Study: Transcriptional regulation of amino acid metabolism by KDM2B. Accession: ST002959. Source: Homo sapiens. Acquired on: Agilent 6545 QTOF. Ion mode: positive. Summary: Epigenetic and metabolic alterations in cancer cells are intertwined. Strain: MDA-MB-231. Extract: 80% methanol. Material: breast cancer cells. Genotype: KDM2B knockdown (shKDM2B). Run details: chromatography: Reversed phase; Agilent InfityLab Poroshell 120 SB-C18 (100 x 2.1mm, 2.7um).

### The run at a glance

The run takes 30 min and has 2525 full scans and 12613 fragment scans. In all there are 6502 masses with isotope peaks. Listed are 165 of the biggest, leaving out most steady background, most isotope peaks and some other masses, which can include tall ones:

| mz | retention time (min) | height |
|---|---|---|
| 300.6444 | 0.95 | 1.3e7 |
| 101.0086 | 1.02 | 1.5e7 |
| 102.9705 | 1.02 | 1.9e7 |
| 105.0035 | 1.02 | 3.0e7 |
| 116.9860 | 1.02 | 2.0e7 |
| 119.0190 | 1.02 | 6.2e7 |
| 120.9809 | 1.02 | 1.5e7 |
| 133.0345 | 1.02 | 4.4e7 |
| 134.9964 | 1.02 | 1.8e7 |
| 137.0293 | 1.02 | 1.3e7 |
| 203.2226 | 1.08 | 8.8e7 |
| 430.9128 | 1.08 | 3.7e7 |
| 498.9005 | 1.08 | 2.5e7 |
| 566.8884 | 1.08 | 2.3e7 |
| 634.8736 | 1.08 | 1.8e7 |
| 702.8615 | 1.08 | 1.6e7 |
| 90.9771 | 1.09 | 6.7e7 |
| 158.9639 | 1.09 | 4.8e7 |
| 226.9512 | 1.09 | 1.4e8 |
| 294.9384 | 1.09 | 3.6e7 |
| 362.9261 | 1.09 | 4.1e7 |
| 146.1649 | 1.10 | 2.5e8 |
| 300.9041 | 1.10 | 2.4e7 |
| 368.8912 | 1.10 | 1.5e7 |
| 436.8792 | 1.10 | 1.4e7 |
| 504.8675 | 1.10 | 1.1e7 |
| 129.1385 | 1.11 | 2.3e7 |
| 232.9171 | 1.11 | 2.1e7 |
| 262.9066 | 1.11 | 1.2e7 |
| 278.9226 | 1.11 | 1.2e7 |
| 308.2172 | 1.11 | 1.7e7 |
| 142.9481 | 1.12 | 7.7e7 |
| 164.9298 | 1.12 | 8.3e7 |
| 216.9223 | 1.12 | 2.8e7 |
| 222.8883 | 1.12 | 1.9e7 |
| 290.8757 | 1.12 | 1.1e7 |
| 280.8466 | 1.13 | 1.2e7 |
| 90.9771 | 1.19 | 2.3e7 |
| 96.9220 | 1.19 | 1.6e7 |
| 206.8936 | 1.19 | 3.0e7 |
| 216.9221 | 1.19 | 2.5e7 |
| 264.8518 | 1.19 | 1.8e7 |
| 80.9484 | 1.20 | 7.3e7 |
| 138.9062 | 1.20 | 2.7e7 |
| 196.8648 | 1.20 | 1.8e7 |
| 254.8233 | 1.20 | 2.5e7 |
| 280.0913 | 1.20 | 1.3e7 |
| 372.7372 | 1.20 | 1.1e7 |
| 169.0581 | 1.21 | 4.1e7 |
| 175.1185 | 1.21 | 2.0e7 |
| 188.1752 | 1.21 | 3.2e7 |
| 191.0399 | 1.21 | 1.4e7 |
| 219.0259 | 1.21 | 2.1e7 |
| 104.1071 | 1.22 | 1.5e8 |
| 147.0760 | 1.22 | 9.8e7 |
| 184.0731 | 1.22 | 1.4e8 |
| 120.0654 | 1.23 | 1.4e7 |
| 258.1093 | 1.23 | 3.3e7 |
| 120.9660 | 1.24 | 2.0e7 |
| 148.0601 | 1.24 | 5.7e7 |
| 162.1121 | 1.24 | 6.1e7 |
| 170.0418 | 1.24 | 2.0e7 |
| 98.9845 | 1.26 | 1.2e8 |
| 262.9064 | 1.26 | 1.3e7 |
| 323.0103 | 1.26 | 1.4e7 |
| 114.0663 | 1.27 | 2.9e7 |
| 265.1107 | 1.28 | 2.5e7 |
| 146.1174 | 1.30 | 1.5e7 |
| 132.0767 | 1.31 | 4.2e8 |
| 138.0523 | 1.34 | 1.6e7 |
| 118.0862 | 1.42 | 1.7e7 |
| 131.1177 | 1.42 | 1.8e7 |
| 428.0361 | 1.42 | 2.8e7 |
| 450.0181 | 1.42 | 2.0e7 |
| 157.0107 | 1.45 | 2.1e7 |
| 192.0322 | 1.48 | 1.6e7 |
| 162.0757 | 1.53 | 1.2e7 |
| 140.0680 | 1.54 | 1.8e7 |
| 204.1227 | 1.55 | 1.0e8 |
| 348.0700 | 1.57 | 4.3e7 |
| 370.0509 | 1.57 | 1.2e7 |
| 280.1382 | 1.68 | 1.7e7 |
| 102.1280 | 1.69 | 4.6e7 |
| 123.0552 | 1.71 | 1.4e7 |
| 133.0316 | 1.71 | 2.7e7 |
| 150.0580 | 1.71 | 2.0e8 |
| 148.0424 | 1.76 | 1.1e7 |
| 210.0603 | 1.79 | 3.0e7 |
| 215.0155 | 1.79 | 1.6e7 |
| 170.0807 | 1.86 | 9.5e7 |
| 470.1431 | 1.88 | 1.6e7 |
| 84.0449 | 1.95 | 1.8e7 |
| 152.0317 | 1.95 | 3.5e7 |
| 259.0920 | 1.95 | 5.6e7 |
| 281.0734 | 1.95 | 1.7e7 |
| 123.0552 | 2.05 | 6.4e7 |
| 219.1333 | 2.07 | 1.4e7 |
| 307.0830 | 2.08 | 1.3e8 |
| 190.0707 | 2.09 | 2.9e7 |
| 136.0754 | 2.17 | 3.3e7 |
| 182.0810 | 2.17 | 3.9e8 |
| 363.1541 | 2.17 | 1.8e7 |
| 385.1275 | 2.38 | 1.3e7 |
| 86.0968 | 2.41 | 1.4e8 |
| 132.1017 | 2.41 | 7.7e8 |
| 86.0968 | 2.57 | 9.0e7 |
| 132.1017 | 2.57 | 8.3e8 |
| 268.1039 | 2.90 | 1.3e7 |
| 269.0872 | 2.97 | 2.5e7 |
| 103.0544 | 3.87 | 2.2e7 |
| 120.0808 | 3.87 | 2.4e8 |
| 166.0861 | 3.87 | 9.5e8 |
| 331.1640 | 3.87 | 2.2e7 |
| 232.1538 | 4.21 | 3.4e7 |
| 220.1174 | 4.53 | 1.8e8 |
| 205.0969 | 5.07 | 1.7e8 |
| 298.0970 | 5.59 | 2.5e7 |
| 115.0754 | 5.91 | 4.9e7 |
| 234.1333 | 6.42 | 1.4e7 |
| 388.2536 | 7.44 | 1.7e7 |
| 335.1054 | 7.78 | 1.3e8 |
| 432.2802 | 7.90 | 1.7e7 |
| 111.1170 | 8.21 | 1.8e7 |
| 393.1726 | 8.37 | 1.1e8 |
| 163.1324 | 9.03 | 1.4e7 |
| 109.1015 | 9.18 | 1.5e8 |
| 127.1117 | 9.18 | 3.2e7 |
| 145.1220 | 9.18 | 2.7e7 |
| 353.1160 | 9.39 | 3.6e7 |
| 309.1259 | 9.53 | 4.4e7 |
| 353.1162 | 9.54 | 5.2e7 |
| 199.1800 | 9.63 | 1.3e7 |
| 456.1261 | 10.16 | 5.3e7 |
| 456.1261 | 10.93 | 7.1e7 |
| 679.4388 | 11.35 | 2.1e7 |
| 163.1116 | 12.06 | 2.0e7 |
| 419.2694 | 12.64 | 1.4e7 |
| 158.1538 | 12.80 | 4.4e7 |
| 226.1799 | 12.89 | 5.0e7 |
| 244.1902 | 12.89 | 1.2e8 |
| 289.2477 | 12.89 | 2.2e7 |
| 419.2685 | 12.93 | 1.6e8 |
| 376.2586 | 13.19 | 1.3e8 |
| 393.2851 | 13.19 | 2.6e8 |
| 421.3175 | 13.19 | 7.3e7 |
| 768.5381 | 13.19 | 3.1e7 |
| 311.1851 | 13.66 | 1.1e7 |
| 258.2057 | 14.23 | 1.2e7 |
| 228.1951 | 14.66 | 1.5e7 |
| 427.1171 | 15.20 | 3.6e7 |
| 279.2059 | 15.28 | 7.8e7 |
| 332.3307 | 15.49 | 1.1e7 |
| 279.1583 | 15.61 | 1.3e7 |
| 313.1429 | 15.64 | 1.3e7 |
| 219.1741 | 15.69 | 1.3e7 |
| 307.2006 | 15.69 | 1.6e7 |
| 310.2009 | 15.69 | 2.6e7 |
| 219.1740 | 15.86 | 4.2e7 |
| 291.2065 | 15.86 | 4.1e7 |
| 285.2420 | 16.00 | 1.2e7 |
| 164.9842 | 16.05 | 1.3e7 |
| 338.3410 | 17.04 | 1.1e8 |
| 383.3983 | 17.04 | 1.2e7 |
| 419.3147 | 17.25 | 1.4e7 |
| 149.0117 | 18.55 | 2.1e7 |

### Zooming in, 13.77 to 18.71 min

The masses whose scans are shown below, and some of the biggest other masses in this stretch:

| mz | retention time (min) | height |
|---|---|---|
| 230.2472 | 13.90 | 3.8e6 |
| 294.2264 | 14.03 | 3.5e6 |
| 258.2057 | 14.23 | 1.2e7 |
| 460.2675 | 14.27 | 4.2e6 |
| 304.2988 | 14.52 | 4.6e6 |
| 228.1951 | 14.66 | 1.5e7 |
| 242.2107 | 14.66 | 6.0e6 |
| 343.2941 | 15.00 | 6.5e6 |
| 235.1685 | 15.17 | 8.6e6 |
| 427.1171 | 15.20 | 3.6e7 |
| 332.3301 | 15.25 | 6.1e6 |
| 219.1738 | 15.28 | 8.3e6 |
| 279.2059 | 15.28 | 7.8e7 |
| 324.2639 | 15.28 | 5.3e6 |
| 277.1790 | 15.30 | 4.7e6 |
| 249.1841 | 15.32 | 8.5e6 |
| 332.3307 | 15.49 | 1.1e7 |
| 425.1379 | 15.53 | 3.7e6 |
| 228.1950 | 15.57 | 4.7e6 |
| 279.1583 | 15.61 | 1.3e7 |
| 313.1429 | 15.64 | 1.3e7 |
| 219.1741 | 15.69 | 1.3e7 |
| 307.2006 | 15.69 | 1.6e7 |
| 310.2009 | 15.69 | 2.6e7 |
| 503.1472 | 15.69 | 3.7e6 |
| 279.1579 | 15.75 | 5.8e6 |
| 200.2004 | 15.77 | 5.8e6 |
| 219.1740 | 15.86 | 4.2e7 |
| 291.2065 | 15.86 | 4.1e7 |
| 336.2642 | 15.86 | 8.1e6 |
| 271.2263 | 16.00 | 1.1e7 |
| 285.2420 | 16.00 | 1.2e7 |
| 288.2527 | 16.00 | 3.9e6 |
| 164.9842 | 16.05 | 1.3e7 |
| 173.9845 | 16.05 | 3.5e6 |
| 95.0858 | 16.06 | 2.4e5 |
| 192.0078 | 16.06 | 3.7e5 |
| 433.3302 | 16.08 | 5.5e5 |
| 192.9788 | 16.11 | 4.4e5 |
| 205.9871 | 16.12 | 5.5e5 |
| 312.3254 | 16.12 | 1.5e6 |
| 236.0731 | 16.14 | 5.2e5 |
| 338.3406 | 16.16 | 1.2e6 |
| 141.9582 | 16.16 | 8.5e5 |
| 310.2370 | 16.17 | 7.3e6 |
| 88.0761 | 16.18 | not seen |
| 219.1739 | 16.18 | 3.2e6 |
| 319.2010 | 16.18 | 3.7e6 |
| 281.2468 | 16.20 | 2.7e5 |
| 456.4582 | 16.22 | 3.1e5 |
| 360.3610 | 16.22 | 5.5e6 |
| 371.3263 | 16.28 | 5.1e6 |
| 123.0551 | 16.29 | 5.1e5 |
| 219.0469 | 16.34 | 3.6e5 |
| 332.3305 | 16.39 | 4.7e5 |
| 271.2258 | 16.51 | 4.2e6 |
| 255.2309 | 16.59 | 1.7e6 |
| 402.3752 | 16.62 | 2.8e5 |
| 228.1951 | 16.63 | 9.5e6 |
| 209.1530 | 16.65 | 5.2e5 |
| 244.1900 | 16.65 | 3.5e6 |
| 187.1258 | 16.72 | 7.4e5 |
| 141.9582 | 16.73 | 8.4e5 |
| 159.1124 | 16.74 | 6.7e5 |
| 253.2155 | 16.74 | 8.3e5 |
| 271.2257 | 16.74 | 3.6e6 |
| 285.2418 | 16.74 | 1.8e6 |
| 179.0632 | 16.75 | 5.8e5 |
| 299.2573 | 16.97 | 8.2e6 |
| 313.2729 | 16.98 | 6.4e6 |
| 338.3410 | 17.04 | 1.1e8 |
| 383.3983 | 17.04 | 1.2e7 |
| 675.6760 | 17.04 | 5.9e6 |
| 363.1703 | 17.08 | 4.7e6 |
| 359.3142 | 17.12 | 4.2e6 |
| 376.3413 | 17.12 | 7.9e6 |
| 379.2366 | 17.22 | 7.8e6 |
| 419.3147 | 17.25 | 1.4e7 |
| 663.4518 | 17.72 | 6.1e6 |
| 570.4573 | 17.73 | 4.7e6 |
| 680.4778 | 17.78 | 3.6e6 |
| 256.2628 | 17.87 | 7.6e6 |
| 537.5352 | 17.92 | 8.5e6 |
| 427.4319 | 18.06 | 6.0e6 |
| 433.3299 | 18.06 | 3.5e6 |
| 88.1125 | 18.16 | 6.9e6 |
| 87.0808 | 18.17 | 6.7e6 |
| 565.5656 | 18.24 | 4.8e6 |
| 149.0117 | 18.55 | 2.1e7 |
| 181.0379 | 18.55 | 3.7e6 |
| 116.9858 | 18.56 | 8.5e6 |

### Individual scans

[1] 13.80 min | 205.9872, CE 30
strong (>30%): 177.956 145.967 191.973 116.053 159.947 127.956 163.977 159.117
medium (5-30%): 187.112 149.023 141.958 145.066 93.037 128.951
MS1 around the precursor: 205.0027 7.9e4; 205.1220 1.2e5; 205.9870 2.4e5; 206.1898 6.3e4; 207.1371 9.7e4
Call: Likely inorganic or metal-containing ion. (p = 0.80)

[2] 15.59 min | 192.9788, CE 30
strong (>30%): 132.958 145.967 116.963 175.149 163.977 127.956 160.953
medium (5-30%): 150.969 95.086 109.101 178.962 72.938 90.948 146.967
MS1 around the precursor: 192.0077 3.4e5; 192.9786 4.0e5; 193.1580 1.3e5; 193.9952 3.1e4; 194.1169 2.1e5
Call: Likely inorganic or metal-containing ion. (p = 0.80)

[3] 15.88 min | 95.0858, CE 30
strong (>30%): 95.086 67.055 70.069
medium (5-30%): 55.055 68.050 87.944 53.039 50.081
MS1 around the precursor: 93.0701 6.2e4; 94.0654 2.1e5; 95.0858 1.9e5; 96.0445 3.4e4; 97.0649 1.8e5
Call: Losses from the precursor: C2H4 to 67.055, C3H6 to 53.039. Best ion formula, uncertain: C7H11+. (p = 0.81)

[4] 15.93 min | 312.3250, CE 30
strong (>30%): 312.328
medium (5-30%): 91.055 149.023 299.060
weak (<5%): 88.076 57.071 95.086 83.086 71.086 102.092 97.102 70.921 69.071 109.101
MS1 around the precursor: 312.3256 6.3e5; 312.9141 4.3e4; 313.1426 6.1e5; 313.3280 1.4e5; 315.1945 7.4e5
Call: Fragments: 88.076 C4H10NO+, 57.071 C4H9+. Best ion formula, uncertain: C20H42NO+.

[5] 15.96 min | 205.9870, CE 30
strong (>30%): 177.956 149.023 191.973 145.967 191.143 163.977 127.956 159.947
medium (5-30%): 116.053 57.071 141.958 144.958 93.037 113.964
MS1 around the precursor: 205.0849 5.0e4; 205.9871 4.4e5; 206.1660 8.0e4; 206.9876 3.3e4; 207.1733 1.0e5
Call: Likely inorganic or metal-containing ion. (p = 0.80)

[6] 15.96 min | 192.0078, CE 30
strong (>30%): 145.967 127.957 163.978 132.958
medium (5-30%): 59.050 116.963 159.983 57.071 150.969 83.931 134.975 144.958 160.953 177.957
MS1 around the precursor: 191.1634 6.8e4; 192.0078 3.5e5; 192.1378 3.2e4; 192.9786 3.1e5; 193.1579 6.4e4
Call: Likely inorganic or metal-containing ion. (p = 0.80)

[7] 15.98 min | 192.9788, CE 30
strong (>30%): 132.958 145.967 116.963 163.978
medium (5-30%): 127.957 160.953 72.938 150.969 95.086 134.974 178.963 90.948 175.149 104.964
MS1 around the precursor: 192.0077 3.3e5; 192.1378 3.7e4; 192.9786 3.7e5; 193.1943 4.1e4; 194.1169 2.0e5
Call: Likely inorganic or metal-containing ion. (p = 0.80)

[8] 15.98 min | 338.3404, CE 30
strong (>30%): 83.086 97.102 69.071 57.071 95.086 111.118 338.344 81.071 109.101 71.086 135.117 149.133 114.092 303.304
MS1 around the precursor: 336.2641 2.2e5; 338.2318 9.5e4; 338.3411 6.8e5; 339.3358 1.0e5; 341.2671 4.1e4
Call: Losses from the precursor: H2O + NH3 to 303.304. Fragment formulas: 97.102 C7H13+, 83.086 C6H11+. C22H44NO+; most likely C22H43NO as [M+H]+. No structure assigned. (p = 0.94)

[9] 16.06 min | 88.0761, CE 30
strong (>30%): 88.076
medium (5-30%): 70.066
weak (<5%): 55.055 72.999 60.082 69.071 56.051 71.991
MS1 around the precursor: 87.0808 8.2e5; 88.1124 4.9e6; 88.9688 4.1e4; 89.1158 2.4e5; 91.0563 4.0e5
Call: Losses from the precursor: H2O to 70.066. Formula: undetermined. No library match.

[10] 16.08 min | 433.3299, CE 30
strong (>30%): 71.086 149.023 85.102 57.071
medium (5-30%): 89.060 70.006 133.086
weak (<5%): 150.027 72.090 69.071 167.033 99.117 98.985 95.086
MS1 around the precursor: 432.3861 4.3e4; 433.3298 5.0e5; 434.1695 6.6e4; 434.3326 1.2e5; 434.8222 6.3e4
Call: C27H45O4+; most likely C27H44O4 as [M+H]+. No structure assigned. (p = 0.90). Likely class: Benzene and substituted derivatives.
Ranked candidates for C27H44O4 [M+H]+: 0.14 CC(C)CCCCCCCOC(=O)c1ccccc1C(=O)OCCCCCCC(C)C | 0.09 2-O-decyl 1-O-nonyl benzene-1,2-dicarboxylate, CCCCCCCCCCOC(=O)c1ccccc1C(=O)OCCCCCCCCC | 0.77 other

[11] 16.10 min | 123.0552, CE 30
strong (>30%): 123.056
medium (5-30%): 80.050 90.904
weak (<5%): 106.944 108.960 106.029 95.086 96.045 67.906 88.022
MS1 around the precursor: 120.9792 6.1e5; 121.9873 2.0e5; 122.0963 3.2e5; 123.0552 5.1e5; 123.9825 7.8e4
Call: Losses from the precursor: NH3 to 106.029, HCN to 96.045, HNCO to 80.050. Likely Nicotinamide, NC(=O)c1cccnc1 (C6H6N2O, [M+H]+).

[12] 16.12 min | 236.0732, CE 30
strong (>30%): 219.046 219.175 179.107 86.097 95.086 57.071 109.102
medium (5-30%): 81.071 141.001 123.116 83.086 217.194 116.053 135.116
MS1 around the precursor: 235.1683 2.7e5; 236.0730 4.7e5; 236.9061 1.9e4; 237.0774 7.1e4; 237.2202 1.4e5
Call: Best ion formula, uncertain: C12H14NO2S+.

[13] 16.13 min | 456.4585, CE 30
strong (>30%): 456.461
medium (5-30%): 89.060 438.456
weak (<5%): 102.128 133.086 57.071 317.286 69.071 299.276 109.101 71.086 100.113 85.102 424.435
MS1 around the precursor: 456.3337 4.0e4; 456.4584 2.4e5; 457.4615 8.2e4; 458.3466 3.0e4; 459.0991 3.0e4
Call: Losses from the precursor: CH4O to 424.435. Low-mass fragments fit 133.086 C6H13O3+, 109.101 C8H13+, 102.128 C6H16N+, 89.060 C4H9O2+, 69.071 C5H9+. Commonly read as 133.086 (polyethylene glycol unit), 89.060 (polyethylene glycol unit), though other structures fit. Formula: undetermined. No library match.

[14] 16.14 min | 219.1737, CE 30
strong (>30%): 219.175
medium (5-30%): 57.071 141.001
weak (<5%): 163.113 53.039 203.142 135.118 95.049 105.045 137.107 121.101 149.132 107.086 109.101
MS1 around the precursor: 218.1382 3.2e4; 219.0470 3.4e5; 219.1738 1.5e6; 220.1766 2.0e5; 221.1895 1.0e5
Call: Losses from the precursor: C4H8 to 163.113. Assigned ions: 163.113 C11H15O+, 57.071 C4H9+, 53.039 C4H5+. Best ion formula, uncertain: C15H23O+. (p = 0.66).
Ranked candidates for C15H22O [M+H]+: 0.17 3,5-Di-tert-butylbenzaldehyde, CC(C)(C)c1cc(C=O)cc(C(C)(C)C)c1 | 0.09 C=C1C=C(C(C)(C)C)C(=O)C(C(C)(C)C)=C1 | 0.74 other

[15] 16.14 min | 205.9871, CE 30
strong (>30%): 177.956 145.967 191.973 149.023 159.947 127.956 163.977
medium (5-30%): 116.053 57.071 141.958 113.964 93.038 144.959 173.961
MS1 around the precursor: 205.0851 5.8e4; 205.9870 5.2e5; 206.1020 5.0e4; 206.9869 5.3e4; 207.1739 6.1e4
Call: Likely inorganic or metal-containing ion. (p = 0.80)

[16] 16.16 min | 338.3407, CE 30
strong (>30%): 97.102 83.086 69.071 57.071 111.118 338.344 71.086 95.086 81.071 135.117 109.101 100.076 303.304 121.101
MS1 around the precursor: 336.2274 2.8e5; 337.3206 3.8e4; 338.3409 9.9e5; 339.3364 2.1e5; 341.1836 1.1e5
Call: C22H44NO+; most likely C22H43NO as [M+H]+. No structure assigned. (p = 0.94) Likely class: Fatty Acyls.

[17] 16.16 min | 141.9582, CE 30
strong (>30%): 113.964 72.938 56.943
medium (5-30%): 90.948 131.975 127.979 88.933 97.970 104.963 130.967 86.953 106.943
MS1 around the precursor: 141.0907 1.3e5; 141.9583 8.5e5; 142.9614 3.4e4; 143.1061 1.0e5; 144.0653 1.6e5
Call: Likely inorganic or metal-containing ion. (p = 0.80)

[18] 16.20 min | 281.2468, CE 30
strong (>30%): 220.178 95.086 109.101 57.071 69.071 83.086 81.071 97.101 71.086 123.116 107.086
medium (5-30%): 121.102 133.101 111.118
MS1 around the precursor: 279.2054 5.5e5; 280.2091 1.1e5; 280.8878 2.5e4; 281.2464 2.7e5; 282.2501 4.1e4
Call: Peaks explained: 109.101 C8H13+, 95.086 C7H11+, 69.071 C5H9+, 57.071 C4H9+. Ion formula C18H33O2+; adduct and structure open. (p = 1.00)

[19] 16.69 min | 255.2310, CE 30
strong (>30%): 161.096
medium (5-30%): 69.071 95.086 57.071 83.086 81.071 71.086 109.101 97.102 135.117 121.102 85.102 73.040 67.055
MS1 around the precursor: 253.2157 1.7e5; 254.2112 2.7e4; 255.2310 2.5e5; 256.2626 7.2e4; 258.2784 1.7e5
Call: Ion formula C16H31O2+; adduct and structure open. (p = 1.00)

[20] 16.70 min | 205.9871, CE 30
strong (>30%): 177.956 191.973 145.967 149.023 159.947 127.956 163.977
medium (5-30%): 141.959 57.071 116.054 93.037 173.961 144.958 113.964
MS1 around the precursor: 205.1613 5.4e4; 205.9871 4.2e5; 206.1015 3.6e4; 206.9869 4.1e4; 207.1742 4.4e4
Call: Likely inorganic or metal-containing ion. (p = 0.80)

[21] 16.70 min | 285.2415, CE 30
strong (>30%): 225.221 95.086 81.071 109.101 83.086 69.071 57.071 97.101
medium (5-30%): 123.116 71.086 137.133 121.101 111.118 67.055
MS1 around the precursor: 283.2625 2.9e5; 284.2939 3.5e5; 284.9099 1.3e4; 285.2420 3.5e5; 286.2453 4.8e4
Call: Losses from the precursor: C2H4O2 to 225.221. Peaks explained: 109.101 C8H13+, 95.086 C7H11+, 83.086 C6H11+, 81.071 C6H9+. C17H33O3+; most likely C17H32O3 as [M+H]+. No structure assigned. (p = 0.96)

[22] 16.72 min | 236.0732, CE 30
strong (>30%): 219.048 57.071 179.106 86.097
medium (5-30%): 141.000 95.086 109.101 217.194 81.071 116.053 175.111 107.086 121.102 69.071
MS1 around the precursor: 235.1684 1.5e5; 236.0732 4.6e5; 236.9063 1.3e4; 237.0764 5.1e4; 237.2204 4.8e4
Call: Losses from the precursor: NH3 to 219.048. Best ion formula, uncertain: C12H14NO2S+. (p = 0.79).
Ranked candidates for C12H10O2S [M+NH4]+: 0.48 Diphenylsulfone, O=S(=O)(c1ccccc1)c1ccccc1 | 0.52 other

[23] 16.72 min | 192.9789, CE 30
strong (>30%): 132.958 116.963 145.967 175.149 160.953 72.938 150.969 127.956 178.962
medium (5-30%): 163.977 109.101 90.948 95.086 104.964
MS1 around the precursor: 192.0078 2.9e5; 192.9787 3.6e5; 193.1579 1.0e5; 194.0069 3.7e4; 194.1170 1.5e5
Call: Likely inorganic or metal-containing ion. (p = 0.80)

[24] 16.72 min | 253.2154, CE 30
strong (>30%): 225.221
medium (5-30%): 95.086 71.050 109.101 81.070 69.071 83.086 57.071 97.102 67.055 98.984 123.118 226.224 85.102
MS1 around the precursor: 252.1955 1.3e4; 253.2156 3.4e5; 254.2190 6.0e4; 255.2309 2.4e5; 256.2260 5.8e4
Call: Losses from the precursor: CO to 225.221. Peaks explained: 109.101 C8H13+, 95.086 C7H11+, 81.070 C6H9+, 71.050 C4H7O+. Ion formula C16H29O2+; adduct and structure open. (p = 1.00) Likely class: Fatty Acyls.

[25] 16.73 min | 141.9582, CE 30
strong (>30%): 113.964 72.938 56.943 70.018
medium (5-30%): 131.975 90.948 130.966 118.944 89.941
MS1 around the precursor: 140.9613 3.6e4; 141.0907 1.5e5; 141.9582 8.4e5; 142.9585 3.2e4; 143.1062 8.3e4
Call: Likely inorganic or metal-containing ion. (p = 0.80)

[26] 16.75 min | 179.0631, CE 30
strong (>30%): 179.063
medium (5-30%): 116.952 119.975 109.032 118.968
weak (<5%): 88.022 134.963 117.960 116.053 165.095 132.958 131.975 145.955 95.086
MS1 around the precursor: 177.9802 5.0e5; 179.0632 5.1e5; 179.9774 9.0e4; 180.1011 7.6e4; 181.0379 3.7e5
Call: Formula: undetermined. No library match.

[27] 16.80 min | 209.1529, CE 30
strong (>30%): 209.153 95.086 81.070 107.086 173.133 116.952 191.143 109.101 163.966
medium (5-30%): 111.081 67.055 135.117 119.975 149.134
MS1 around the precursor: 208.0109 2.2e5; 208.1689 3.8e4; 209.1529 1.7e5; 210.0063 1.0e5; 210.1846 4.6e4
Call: Losses from the precursor: H2O to 191.143, 2 H2O to 173.133, C2H4O2 to 149.134. Low-mass fragments fit 111.081 C7H11O+, 109.101 C8H13+, 107.086 C8H11+, 95.086 C7H11+, 81.070 C6H9+. Formula: undetermined. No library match.

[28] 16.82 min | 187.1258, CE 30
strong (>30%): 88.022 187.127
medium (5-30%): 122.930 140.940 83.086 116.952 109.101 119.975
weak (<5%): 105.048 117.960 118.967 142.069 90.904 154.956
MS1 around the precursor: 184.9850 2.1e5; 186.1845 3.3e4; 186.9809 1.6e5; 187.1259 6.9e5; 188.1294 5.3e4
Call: Tentatively 3-cyclohexyl-1,1-dimethylthiourea, CN(C)C(=S)NC1CCCCC1 (C9H18N2S, [M+H]+). (p = 0.62).
Ranked candidates for C9H18N2S [M+H]+: 0.62 3-cyclohexyl-1,1-dimethylthiourea, CN(C)C(=S)NC1CCCCC1 | 0.38 other

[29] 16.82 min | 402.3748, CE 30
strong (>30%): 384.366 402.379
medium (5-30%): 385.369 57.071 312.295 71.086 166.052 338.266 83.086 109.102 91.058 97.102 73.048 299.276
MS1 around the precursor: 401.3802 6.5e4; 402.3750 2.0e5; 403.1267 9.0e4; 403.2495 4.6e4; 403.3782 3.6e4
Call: Losses from the precursor: H2O to 384.366. Low-mass fragments fit 97.102 C7H13+, 83.086 C6H11+, 71.086 C5H11+. Formula: undetermined. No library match.

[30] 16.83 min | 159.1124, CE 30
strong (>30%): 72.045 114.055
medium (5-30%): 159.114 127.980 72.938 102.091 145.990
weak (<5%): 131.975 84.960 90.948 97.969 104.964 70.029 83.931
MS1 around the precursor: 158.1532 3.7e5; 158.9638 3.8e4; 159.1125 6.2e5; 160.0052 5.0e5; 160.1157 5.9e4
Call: Losses from the precursor: C2H7N to 114.055. Peaks explained: 114.055 C5H8NO2+, 102.091 C5H12NO+, 72.045 C3H6NO+. Tentatively N,N-dimethylmorpholine-4-carboxamide, CN(C)C(=O)N1CCOCC1 (C7H14N2O2, [M+H]+). (p = 0.55).
Ranked candidates for C7H14N2O2 [M+H]+: 0.55 N,N-dimethylmorpholine-4-carboxamide, CN(C)C(=O)N1CCOCC1 | 0.45 other

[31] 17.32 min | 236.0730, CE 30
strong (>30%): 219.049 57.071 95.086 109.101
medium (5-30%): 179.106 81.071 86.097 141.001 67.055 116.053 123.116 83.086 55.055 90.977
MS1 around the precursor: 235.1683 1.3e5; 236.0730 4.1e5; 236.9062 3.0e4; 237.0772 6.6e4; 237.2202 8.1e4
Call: Losses from the precursor: NH3 to 219.049. Best ion formula, uncertain: C12H14NO2S+. (p = 0.79).
Ranked candidates for C12H10O2S [M+NH4]+: 0.49 Diphenylsulfone, O=S(=O)(c1ccccc1)c1ccccc1 | 0.51 other

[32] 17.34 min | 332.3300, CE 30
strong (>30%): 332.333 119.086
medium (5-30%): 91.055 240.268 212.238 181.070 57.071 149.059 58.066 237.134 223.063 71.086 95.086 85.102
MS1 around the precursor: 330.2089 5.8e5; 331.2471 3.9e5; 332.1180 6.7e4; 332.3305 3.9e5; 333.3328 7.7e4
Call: Best ion formula, uncertain: C23H42N+. (p = 0.86)

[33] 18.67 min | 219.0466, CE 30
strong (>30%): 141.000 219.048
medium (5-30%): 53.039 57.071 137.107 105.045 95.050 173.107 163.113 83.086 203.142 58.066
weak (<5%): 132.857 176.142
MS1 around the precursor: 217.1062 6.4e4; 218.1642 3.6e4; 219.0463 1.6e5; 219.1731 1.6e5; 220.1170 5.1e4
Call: Diphenylsulfone, O=S(=O)(c1ccccc1)c1ccccc1; C12H10O2S, [M+H]+. No standard was run. (p = 0.90). Likely class: Benzene and substituted derivatives.
Ranked candidates for C12H10O2S [M+H]+: 0.90 Diphenylsulfone, O=S(=O)(c1ccccc1)c1ccccc1 | 0.10 other

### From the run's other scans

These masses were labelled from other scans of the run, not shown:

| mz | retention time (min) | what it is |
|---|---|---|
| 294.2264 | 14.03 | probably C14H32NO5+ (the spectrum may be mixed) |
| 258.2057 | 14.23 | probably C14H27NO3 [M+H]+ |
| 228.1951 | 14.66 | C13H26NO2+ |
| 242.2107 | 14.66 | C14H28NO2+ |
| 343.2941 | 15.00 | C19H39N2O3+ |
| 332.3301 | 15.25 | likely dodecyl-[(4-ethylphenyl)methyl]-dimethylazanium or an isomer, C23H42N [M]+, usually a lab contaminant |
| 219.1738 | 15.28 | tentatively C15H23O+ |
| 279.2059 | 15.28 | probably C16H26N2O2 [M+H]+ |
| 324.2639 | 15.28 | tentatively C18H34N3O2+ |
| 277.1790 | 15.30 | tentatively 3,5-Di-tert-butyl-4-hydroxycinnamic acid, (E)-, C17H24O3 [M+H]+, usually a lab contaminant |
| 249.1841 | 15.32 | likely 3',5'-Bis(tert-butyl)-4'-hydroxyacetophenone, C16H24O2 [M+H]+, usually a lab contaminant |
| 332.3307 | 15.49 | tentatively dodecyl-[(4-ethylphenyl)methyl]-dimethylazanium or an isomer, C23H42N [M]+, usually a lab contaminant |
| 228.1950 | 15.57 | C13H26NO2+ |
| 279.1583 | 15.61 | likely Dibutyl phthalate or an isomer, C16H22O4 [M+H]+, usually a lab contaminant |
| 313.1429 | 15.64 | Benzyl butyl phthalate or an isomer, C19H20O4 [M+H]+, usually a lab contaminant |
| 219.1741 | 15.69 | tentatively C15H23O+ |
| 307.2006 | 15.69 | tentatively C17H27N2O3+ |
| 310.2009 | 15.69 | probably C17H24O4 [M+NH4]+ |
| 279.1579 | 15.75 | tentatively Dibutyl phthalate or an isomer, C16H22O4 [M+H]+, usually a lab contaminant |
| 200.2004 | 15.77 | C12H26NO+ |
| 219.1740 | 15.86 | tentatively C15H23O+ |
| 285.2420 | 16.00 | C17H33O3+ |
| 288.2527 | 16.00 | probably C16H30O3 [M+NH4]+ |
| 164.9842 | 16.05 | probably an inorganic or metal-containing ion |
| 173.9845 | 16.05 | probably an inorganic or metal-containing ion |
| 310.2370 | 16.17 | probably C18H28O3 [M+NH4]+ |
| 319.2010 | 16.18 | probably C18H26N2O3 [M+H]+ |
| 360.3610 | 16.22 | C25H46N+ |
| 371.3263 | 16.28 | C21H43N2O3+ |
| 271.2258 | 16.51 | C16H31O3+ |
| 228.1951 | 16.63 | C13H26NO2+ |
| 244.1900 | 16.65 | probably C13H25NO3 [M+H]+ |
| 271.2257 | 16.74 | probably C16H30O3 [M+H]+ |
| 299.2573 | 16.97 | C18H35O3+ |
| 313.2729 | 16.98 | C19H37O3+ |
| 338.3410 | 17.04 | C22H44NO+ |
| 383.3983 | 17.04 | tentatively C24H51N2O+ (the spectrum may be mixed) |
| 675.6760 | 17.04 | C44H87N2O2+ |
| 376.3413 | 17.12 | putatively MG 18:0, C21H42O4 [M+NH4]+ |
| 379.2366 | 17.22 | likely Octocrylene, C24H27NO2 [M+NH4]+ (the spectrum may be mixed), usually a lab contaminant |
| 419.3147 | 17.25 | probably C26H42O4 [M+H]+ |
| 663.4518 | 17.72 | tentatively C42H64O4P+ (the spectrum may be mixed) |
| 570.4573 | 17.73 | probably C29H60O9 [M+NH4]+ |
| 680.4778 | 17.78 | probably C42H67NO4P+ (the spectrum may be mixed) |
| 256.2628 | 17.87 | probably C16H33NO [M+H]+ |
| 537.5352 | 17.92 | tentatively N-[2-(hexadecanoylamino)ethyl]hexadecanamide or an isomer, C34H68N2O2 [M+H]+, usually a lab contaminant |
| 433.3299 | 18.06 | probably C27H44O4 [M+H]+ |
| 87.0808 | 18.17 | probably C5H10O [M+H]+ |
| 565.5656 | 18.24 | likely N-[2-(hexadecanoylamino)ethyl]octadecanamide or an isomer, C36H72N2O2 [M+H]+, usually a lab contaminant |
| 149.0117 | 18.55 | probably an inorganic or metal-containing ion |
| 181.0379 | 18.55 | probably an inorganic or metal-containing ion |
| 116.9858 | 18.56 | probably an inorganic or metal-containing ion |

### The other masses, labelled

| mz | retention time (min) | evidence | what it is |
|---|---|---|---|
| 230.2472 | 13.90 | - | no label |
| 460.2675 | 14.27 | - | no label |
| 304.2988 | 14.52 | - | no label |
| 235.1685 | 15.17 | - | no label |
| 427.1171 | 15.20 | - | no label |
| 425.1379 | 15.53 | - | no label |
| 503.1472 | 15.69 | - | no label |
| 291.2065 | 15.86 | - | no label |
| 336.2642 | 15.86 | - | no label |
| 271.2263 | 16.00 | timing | probably [M+H]+ of the molecule that gives 288.2527 (C16H30O3) |
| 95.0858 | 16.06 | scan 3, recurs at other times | tentatively C7H11+ (perhaps background, or a peak's tail) |
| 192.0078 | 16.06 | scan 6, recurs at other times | probably an inorganic or metal-containing ion (perhaps background, or a peak's tail) |
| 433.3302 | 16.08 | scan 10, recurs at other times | probably C27H44O4 [M+H]+ (perhaps background, or a peak's tail) |
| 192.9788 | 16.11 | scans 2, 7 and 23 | probably an inorganic or metal-containing ion |
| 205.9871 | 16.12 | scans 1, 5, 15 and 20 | probably an inorganic or metal-containing ion |
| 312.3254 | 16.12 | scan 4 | tentatively C20H42NO+ |
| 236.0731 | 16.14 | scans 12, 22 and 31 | tentatively C12H14NO2S+ |
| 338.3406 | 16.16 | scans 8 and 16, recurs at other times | probably C22H43NO [M+H]+ (perhaps background, or a peak's tail) |
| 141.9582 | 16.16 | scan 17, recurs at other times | probably an inorganic or metal-containing ion (perhaps background, or a peak's tail) |
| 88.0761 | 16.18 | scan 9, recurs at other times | no label (perhaps background, or a peak's tail) |
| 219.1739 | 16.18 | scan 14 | tentatively C15H23O+ |
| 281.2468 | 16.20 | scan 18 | C18H33O2+ |
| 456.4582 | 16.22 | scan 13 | no label |
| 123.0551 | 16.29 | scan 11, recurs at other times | likely Nicotinamide, C6H6N2O [M+H]+ (perhaps background, or a peak's tail) |
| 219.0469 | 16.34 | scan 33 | Diphenylsulfone, C12H10O2S [M+H]+, usually a lab contaminant |
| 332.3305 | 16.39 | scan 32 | tentatively C23H42N+ |
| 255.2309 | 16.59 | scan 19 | C16H31O2+ |
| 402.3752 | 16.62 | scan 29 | no label |
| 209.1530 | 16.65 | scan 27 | no label |
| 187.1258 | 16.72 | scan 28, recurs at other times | tentatively 3-cyclohexyl-1,1-dimethylthiourea, C9H18N2S [M+H]+ (perhaps background, or a peak's tail) |
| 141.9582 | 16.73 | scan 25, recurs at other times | probably an inorganic or metal-containing ion (perhaps background, or a peak's tail) |
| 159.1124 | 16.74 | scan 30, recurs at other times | tentatively N,N-dimethylmorpholine-4-carboxamide, C7H14N2O2 [M+H]+ (perhaps background, or a peak's tail) |
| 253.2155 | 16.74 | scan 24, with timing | probably [M+H-H2O]+ of the molecule that gives 271.2257 (C16H30O3) |
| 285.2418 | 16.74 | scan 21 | probably C17H32O3 [M+H]+ |
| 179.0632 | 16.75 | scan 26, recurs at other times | no label (perhaps background, or a peak's tail) |
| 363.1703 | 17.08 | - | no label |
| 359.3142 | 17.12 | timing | probably [M+H]+ of the molecule that gives 376.3413 (putatively MG 18:0) |
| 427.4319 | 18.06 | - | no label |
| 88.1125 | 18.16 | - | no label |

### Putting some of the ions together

- At 16.00 min, 2 masses probably come from one molecule, C16H30O3: 288.2527 [M+NH4]+ and 271.2263 [M+H]+.
- At 16.74 min, 2 masses probably come from one molecule, C16H30O3: 271.2257 [M+H]+ and 253.2155 [M+H-H2O]+.
- At 17.12 min, 2 masses probably come from one molecule, putatively MG 18:0 (C21H42O4): 376.3413 [M+NH4]+ and 359.3142 [M+H]+.